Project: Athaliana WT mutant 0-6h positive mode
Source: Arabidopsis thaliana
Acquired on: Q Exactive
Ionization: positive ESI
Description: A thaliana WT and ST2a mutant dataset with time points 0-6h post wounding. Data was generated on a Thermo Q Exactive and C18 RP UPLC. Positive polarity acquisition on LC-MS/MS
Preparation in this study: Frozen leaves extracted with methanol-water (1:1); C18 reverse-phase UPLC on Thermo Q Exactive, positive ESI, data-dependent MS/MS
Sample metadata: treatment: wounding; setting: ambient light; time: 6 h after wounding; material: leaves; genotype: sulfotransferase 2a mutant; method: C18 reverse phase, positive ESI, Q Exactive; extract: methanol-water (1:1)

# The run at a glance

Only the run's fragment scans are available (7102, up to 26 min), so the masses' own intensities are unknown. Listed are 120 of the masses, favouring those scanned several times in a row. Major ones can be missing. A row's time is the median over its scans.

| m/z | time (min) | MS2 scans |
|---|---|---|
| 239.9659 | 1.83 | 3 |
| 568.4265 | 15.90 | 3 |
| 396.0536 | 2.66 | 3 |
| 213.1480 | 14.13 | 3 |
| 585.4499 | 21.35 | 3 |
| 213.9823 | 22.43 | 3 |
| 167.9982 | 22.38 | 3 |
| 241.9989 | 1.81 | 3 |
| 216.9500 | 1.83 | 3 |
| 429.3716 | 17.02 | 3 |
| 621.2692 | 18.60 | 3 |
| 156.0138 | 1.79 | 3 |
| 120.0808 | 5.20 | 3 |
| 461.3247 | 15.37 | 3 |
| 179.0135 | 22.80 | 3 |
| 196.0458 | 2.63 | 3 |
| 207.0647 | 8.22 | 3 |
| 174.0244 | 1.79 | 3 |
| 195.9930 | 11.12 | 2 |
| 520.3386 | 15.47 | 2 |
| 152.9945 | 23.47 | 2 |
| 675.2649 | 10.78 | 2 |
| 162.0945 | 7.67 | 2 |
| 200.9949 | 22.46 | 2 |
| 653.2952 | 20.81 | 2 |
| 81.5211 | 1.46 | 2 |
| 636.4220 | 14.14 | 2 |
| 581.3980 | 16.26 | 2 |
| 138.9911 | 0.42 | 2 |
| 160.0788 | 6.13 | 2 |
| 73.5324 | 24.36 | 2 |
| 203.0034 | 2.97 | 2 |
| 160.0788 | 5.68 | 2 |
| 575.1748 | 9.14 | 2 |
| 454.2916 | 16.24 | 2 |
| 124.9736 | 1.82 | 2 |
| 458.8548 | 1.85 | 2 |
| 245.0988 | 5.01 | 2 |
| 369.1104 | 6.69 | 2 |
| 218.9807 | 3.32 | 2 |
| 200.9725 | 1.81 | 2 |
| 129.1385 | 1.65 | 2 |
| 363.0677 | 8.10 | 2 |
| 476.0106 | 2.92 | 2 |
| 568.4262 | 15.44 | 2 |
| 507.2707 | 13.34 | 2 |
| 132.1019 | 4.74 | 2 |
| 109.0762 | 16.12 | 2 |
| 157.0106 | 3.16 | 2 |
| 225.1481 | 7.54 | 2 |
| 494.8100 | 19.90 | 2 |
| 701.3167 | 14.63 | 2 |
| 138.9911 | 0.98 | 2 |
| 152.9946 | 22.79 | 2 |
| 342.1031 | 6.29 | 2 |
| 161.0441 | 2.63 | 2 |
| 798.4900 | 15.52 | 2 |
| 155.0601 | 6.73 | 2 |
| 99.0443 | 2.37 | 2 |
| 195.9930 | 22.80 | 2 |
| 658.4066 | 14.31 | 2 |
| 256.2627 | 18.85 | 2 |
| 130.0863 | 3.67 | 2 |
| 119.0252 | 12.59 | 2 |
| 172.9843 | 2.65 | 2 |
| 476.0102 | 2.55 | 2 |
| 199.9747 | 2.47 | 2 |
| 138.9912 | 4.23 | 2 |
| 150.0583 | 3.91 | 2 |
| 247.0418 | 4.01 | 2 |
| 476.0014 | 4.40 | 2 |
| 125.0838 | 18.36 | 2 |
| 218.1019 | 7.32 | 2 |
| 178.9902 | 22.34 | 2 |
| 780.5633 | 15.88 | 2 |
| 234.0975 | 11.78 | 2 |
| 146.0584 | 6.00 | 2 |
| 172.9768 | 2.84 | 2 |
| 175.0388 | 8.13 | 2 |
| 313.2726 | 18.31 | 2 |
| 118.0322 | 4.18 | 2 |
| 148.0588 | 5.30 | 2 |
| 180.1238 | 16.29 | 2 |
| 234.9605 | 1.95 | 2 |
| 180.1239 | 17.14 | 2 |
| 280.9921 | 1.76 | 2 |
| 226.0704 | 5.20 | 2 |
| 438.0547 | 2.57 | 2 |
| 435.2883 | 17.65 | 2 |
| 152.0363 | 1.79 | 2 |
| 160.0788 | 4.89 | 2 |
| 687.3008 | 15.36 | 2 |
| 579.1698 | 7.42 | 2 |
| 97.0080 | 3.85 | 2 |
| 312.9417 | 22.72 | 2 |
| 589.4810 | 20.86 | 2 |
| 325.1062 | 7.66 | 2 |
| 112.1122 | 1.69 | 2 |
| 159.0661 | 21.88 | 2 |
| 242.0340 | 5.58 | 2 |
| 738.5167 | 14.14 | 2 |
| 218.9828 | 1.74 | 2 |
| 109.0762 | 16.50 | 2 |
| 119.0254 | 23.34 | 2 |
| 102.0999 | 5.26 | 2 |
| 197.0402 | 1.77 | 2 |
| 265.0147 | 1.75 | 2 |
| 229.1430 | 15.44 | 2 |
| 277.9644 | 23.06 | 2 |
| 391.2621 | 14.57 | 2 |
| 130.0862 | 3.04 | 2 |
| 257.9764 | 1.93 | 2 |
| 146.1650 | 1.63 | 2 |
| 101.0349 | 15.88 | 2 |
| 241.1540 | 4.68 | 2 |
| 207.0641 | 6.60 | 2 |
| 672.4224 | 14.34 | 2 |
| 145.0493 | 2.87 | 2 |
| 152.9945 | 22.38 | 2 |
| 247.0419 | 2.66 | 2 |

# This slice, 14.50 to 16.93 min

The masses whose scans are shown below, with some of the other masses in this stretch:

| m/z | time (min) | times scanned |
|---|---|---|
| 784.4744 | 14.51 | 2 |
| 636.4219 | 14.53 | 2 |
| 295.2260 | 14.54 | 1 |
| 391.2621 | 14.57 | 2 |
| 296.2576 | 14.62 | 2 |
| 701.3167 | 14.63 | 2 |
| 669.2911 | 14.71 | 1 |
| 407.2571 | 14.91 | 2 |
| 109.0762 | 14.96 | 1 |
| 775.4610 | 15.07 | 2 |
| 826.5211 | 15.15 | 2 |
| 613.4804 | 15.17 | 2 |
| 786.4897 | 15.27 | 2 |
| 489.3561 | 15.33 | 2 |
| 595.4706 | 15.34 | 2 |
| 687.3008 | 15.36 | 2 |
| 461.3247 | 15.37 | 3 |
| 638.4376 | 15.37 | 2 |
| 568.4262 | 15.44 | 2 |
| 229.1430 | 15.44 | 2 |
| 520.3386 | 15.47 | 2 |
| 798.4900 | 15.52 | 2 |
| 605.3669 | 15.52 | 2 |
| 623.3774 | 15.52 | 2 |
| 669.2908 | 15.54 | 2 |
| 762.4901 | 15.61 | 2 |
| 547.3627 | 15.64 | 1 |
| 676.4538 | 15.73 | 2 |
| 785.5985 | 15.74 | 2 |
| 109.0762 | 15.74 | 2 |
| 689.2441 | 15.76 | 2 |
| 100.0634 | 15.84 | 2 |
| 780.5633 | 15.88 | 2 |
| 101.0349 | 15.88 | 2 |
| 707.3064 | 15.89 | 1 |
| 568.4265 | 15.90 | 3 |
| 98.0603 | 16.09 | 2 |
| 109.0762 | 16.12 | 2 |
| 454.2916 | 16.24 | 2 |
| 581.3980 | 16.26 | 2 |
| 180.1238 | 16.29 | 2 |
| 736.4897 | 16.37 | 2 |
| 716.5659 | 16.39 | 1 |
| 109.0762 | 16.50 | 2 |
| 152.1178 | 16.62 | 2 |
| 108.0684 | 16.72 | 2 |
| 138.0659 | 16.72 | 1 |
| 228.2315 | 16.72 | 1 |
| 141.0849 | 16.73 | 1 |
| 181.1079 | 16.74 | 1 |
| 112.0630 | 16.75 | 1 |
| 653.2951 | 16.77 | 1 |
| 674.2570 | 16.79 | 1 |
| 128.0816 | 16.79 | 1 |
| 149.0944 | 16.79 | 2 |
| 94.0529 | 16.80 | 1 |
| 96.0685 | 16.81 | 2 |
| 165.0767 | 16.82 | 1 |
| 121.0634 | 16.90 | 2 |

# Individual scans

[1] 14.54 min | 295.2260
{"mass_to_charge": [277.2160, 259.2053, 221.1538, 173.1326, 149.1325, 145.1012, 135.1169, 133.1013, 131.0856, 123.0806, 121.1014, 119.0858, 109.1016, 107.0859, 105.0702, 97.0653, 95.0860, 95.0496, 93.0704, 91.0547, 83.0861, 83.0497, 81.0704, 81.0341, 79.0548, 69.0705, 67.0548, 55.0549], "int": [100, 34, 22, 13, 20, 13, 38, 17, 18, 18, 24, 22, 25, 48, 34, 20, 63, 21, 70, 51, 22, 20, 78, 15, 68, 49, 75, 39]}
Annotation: Ion formula C18H31O3+; adduct and structure open. Estimated probability 1.00.
Peak formulas, by exact mass: 221.1538 = C14H21O2+ (C4H10O lost); 149.1325 = C11H17+; 145.1012 = C11H13+; 135.1169 = C10H15+; 133.1013 = C10H13+; 131.0856 = C10H11+; 123.0806 = C8H11O+; 121.1014 = C9H13+; 119.0858 = C9H11+; 109.1016 = C8H13+; 107.0859 = C8H11+; 105.0702 = C8H9+; 97.0653 = C6H9O+; 95.0860 = C7H11+; 95.0496 = C6H7O+; 93.0704 = C7H9+; 91.0547 = C7H7+; 83.0861 = C6H11+; 83.0497 = C5H7O+; 81.0704 = C6H9+; 81.0341 = C5H5O+; 79.0548 = C6H7+; 69.0705 = C5H9+; 67.0548 = C5H7+; 55.0549 = C4H7+

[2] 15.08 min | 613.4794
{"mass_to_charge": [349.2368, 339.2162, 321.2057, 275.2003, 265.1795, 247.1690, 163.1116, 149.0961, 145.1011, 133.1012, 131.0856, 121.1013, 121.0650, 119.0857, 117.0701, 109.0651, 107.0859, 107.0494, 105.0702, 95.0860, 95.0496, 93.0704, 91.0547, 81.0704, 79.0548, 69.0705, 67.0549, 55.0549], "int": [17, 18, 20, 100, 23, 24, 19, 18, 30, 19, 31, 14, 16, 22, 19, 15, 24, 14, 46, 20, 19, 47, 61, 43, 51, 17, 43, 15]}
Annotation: Ion formula probably C39H65O5+. Estimated probability 0.85.
Peak formulas, by exact mass: 163.1116 = C11H15O+; 149.0961 = C10H13O+; 145.1011 = C11H13+; 133.1012 = C10H13+; 131.0856 = C10H11+; 121.1013 = C9H13+; 121.0650 = C8H9O+; 119.0857 = C9H11+; 117.0701 = C9H9+; 109.0651 = C7H9O+; 107.0859 = C8H11+; 107.0494 = C7H7O+; 105.0702 = C8H9+; 95.0860 = C7H11+; 95.0496 = C6H7O+; 93.0704 = C7H9+; 91.0547 = C7H7+; 81.0704 = C6H9+; 79.0548 = C6H7+; 69.0705 = C5H9+; 67.0549 = C5H7+; 55.0549 = C4H7+

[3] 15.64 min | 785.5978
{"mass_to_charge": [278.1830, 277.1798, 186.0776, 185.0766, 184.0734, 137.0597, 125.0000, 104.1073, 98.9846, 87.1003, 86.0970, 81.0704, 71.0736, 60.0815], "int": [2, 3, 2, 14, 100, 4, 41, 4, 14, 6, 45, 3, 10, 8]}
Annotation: Small ions: 86.0970 C5H12N+, 60.0815 C3H10N+.

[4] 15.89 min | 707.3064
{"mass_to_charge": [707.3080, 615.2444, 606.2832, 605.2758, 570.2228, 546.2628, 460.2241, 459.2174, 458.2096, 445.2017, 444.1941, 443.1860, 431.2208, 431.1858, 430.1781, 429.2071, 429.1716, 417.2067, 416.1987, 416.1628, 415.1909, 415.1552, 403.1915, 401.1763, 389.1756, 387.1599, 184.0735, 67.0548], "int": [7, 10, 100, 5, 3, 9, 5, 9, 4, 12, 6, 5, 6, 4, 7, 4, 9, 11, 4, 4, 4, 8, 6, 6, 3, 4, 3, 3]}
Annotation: Ranked ion formulas (unconfirmed): C39H47O12+, score 0.23.

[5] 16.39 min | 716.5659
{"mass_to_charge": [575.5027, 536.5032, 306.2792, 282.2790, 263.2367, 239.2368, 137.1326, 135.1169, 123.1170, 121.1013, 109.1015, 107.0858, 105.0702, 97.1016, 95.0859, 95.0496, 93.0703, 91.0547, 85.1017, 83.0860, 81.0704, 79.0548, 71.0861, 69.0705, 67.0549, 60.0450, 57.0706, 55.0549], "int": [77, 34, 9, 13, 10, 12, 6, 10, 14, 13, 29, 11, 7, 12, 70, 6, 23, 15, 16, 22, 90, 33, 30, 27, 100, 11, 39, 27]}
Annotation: Ion formula probably C40H78NO9+. Estimated probability 0.68.
Peak formulas, by exact mass: 306.2792 = C20H36NO+; 137.1326 = C10H17+; 135.1169 = C10H15+; 123.1170 = C9H15+; 121.1013 = C9H13+; 109.1015 = C8H13+; 107.0858 = C8H11+; 105.0702 = C8H9+; 97.1016 = C7H13+; 95.0859 = C7H11+; 95.0496 = C6H7O+; 93.0703 = C7H9+; 91.0547 = C7H7+; 85.1017 = C6H13+; 83.0860 = C6H11+; 81.0704 = C6H9+; 79.0548 = C6H7+; 71.0861 = C5H11+; 69.0705 = C5H9+; 67.0549 = C5H7+; 57.0706 = C4H9+; 55.0549 = C4H7+

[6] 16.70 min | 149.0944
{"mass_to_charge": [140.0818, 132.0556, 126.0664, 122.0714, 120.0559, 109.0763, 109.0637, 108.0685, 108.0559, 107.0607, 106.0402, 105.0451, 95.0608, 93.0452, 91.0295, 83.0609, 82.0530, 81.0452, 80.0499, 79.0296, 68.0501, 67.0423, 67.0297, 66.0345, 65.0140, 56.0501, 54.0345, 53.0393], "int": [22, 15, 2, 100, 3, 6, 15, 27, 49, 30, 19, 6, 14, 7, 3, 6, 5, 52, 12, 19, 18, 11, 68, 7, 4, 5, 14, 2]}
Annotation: Small ions: 122.0714 C6H8N3+, 109.0763 C6H9N2+, 108.0559 C5H6N3+, 107.0607 C6H7N2+, 106.0402 C5H4N3+, 105.0451 C6H5N2+, 95.0608 C5H7N2+, 93.0452 C5H5N2+, 83.0609 C4H7N2+, 81.0452 C4H5N2+, 80.0499 C5H6N+, 79.0296 C4H3N2+.

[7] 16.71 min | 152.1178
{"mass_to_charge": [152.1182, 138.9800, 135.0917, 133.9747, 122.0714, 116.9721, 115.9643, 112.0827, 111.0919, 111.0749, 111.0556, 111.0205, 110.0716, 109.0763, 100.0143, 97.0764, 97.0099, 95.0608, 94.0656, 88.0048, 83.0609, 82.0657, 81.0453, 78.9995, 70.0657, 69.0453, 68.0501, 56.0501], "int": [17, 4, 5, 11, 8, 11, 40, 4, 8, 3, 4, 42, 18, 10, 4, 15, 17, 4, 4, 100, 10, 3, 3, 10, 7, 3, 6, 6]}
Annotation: Ion formula probably C8H14N3+. Some main peaks are unassigned, so the spectrum may be mixed.

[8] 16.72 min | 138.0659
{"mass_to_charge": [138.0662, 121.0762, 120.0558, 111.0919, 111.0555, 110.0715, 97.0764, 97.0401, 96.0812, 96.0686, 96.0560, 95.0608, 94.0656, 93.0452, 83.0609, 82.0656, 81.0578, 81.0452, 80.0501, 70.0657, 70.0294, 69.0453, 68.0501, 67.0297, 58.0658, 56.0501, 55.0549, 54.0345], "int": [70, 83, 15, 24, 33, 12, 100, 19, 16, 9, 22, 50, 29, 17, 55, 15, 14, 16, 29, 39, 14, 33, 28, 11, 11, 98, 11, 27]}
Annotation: Ion formula C6H8N3O+; adduct and structure open. Estimated probability 1.00.
Peak formulas, by exact mass: 138.0662 = C6H8N3O+ (precursor); 120.0558 = C6H6N3+ (H2O lost); 111.0555 = C5H7N2O+ (HCN lost); 110.0715 = C5H8N3+ (CO lost); 97.0401 = C4H5N2O+ (C2H3N lost); 96.0560 = C4H6N3+ (C2H2O lost); 95.0608 = C5H7N2+ (HNCO lost); 93.0452 = C5H5N2+ (CH3NO lost); 83.0609 = C4H7N2+ (C2HNO lost); 82.0656 = C5H8N+ (CN2O lost); 81.0452 = C4H5N2+ (C2H3NO lost); 80.0501 = C5H6N+ (CH2N2O lost); 70.0657 = C4H8N+ (C2N2O lost); 70.0294 = C3H4NO+ (C3H4N2 lost); 69.0453 = C3H5N2+ (C3H3NO lost); 68.0501 = C4H6N+ (C2H2N2O lost); 67.0297 = C3H3N2+ (C3H5NO lost); 56.0501 = C3H6N+ (C3H2N2O lost); 55.0549 = C4H7+ (C2HN3O lost); 54.0345 = C3H4N+ (C3H4N2O lost)

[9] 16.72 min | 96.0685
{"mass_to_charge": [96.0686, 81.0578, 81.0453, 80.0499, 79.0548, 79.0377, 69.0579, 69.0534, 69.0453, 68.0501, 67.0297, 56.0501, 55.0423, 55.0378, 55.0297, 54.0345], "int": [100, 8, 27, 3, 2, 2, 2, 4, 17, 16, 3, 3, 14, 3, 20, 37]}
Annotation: Small ions: 81.0453 C4H5N2+, 80.0499 C5H6N+, 69.0453 C3H5N2+, 68.0501 C4H6N+, 67.0297 C3H3N2+, 56.0501 C3H6N+, 55.0297 C2H3N2+, 54.0345 C3H4N+.

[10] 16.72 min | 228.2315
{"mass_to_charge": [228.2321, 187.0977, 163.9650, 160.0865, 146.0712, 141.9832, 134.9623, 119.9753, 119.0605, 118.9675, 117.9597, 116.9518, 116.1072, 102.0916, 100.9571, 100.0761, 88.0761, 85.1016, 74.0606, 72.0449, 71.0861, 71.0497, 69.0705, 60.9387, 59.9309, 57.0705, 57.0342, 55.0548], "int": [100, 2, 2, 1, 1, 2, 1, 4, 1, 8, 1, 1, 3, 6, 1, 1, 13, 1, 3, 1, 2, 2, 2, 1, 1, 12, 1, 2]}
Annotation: [M+H]+ of C14H29NO; probably Tetradecanamide, CCCCCCCCCCCCCC(N)=O or a near isomer. Estimated probability 0.78.
Peak formulas, by exact mass: 228.2321 = C14H30NO+ (precursor); 116.1072 = C6H14NO+; 102.0916 = C5H12NO+; 100.0761 = C5H10NO+; 88.0761 = C4H10NO+; 85.1016 = C6H13+; 74.0606 = C3H8NO+; 72.0449 = C3H6NO+; 71.0861 = C5H11+; 71.0497 = C4H7O+; 69.0705 = C5H9+; 57.0705 = C4H9+; 57.0342 = C3H5O+; 55.0548 = C4H7+
Candidates for C14H29NO [M+H]+, with the chance of each: Tetradecanamide, CCCCCCCCCCCCCC(N)=O, p=33%; something else, p=67%

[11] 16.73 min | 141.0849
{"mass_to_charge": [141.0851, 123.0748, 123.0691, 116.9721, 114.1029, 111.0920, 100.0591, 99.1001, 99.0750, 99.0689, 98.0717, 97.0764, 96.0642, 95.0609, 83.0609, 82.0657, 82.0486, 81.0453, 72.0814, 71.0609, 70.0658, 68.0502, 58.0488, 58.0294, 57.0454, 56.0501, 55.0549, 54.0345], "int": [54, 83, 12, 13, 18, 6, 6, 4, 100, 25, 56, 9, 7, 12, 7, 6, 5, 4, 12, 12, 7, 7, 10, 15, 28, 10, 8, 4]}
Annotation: Neutral losses: H2O to 123.0748, C2H2O to 99.0750.

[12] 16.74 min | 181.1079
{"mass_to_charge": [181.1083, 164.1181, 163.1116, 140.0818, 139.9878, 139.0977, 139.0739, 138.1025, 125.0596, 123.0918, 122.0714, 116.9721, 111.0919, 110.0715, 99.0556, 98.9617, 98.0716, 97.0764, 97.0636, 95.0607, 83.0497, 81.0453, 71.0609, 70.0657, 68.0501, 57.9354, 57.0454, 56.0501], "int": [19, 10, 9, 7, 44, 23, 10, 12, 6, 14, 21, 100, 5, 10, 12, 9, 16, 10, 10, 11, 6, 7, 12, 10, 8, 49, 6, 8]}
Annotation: Ion formula C8H13N4O+; adduct and structure open. This ion alone may not settle the call. Some main peaks are unassigned, so the spectrum may be mixed.

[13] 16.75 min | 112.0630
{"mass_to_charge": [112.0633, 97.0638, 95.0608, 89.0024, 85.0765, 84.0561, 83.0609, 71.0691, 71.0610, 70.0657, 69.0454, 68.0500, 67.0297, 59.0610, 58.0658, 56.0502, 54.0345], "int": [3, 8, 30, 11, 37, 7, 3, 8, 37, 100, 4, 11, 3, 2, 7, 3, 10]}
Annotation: Small ions: 95.0608 C5H7N2+, 84.0561 C3H6N3+, 71.0610 C3H7N2+, 70.0657 C4H8N+, 68.0500 C4H6N+, 58.0658 C3H8N+, 54.0345 C3H4N+. Possible markers: 70.0657 (proline immonium).

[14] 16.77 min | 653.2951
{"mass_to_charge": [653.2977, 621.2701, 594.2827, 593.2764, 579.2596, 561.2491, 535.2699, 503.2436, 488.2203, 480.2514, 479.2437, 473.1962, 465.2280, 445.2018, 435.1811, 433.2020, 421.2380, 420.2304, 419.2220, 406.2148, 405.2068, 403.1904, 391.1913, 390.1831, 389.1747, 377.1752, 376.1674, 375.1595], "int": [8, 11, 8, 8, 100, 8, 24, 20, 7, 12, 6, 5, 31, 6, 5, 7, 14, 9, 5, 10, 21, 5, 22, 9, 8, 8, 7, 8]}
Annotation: C37H41N4O7+; most likely C37H40N4O7 as [M+H]+. No structure assigned.

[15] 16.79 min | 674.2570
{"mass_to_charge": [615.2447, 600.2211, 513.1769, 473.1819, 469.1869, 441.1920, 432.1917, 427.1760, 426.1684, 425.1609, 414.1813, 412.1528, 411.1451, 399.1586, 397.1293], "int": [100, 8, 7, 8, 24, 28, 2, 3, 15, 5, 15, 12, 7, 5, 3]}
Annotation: Ranked ion formulas (unconfirmed): C35H41NNaO11+, score 0.08.

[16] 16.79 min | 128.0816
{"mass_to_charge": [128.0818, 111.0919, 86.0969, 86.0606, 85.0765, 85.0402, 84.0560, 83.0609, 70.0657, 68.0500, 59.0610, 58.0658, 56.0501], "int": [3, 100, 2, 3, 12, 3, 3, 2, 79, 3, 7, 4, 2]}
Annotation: Ion formula probably C5H10N3O+.

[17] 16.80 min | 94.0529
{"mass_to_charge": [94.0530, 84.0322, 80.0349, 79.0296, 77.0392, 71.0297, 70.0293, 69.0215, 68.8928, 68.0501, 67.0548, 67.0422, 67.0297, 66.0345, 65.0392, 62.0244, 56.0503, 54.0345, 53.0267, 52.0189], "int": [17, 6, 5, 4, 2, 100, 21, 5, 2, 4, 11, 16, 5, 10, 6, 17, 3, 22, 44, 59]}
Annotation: Neutral losses: HCN to 67.0422. Small ions: 66.0345 C4H4N+, 65.0392 C5H5+, 54.0345 C3H4N+, 52.0189 C3H2N+.

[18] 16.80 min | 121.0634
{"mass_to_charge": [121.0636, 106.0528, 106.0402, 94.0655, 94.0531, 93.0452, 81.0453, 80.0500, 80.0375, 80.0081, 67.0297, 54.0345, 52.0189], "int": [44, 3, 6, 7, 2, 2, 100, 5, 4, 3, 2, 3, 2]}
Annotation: Small ions: 106.0402 C5H4N3+, 81.0453 C4H5N2+.

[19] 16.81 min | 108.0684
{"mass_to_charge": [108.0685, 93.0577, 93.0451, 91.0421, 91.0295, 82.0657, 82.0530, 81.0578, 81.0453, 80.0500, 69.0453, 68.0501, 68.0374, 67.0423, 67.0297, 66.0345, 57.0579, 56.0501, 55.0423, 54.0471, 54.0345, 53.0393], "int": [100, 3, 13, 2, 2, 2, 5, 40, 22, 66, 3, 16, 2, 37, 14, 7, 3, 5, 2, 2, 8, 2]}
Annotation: Neutral losses: HCN to 81.0578. Small ions: 93.0451 C5H5N2+, 81.0453 C4H5N2+, 80.0500 C5H6N+, 68.0501 C4H6N+, 67.0297 C3H3N2+, 66.0345 C4H4N+, 54.0345 C3H4N+.

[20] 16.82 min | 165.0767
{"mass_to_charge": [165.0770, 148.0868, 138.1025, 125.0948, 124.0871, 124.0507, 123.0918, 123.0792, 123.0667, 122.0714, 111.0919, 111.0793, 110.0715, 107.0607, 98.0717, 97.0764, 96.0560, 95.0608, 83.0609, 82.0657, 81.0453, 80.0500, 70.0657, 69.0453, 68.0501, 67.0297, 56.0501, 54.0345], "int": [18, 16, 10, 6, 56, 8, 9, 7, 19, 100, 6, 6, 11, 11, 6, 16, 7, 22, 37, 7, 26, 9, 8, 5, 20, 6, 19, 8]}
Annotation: C7H9N4O+; most likely C7H8N4O as [M+H]+. No structure assigned. Estimated probability 0.88.
Peak formulas, by exact mass: 165.0770 = C7H9N4O+ (precursor); 124.0507 = C5H6N3O+ (C2H3N lost); 123.0667 = C5H7N4+ (C2H2O lost); 122.0714 = C6H8N3+ (HNCO lost); 110.0715 = C5H8N3+ (C2HNO lost); 107.0607 = C6H7N2+ (CH2N2O lost); 98.0717 = C4H8N3+ (C3HNO lost); 97.0764 = C5H9N2+ (C2N2O lost); 96.0560 = C4H6N3+ (C3H3NO lost); 95.0608 = C5H7N2+ (C2H2N2O lost); 83.0609 = C4H7N2+ (C3H2N2O lost); 82.0657 = C5H8N+ (C2HN3O lost); 81.0453 = C4H5N2+ (C3H4N2O lost); 80.0500 = C5H6N+ (C2H3N3O lost); 70.0657 = C4H8N+ (C3HN3O lost); 69.0453 = C3H5N2+ (C4H4N2O lost); 68.0501 = C4H6N+ (C3H3N3O lost); 67.0297 = C3H3N2+ (C4H6N2O lost); 56.0501 = C3H6N+; 54.0345 = C3H4N+

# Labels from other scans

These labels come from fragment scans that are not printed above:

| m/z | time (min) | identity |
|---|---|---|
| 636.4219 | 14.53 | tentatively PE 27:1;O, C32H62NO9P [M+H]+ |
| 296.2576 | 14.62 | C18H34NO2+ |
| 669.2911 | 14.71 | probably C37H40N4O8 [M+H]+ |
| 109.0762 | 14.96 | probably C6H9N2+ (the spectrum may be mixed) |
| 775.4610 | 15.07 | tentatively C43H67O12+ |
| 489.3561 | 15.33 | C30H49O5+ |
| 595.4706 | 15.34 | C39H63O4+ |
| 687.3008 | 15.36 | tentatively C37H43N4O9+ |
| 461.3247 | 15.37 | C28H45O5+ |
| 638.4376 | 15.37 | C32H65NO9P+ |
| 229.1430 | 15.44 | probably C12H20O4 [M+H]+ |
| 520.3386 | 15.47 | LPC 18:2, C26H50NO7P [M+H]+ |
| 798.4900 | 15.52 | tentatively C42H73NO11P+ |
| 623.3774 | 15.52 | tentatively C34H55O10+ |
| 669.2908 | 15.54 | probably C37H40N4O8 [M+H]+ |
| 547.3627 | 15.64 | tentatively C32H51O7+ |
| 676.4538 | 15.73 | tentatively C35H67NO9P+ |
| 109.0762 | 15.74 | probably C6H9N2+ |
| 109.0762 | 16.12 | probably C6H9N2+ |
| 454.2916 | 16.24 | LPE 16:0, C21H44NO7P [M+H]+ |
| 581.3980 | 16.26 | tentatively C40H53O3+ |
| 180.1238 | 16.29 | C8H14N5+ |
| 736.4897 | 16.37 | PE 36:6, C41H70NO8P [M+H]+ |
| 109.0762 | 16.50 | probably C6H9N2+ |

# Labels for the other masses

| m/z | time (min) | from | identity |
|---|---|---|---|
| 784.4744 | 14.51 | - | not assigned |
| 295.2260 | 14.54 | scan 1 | C18H31O3+ |
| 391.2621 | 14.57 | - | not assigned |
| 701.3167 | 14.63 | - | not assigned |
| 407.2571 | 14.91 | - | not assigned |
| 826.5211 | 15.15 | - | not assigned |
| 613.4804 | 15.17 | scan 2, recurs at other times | tentatively C39H65O5+ (perhaps background, or a peak's tail) |
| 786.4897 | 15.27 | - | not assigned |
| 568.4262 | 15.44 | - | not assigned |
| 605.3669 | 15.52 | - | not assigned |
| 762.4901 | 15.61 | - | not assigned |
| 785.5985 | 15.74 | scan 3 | not assigned |
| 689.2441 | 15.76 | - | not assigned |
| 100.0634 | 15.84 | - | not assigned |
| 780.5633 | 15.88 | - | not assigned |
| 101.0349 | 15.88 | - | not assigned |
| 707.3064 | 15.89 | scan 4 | not assigned |
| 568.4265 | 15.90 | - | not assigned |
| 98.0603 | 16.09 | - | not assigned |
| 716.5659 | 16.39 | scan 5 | tentatively C40H78NO9+ |
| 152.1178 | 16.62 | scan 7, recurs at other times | tentatively C8H14N3+ (the spectrum may be mixed) (perhaps background, or a peak's tail) |
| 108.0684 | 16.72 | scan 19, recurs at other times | not assigned (perhaps background, or a peak's tail) |
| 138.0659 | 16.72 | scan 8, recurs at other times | C6H8N3O+ (perhaps background, or a peak's tail) |
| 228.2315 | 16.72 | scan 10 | likely Tetradecanamide or an isomer, C14H29NO [M+H]+, usually a lab contaminant |
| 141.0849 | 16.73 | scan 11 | not assigned |
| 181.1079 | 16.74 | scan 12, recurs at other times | probably C8H13N4O+ (the spectrum may be mixed) (perhaps background, or a peak's tail) |
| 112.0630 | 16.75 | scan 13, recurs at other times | not assigned (perhaps background, or a peak's tail) |
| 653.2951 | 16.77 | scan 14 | probably C37H40N4O7 [M+H]+ |
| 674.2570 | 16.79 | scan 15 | not assigned |
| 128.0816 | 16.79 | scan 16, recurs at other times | tentatively C5H10N3O+ (perhaps background, or a peak's tail) |
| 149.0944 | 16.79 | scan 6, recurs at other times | not assigned (perhaps background, or a peak's tail) |
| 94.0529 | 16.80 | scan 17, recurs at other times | not assigned (perhaps background, or a peak's tail) |
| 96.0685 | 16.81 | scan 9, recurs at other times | not assigned (perhaps background, or a peak's tail) |
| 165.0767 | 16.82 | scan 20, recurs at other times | probably C7H8N4O [M+H]+ (perhaps background, or a peak's tail) |
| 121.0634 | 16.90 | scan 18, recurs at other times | not assigned (perhaps background, or a peak's tail) |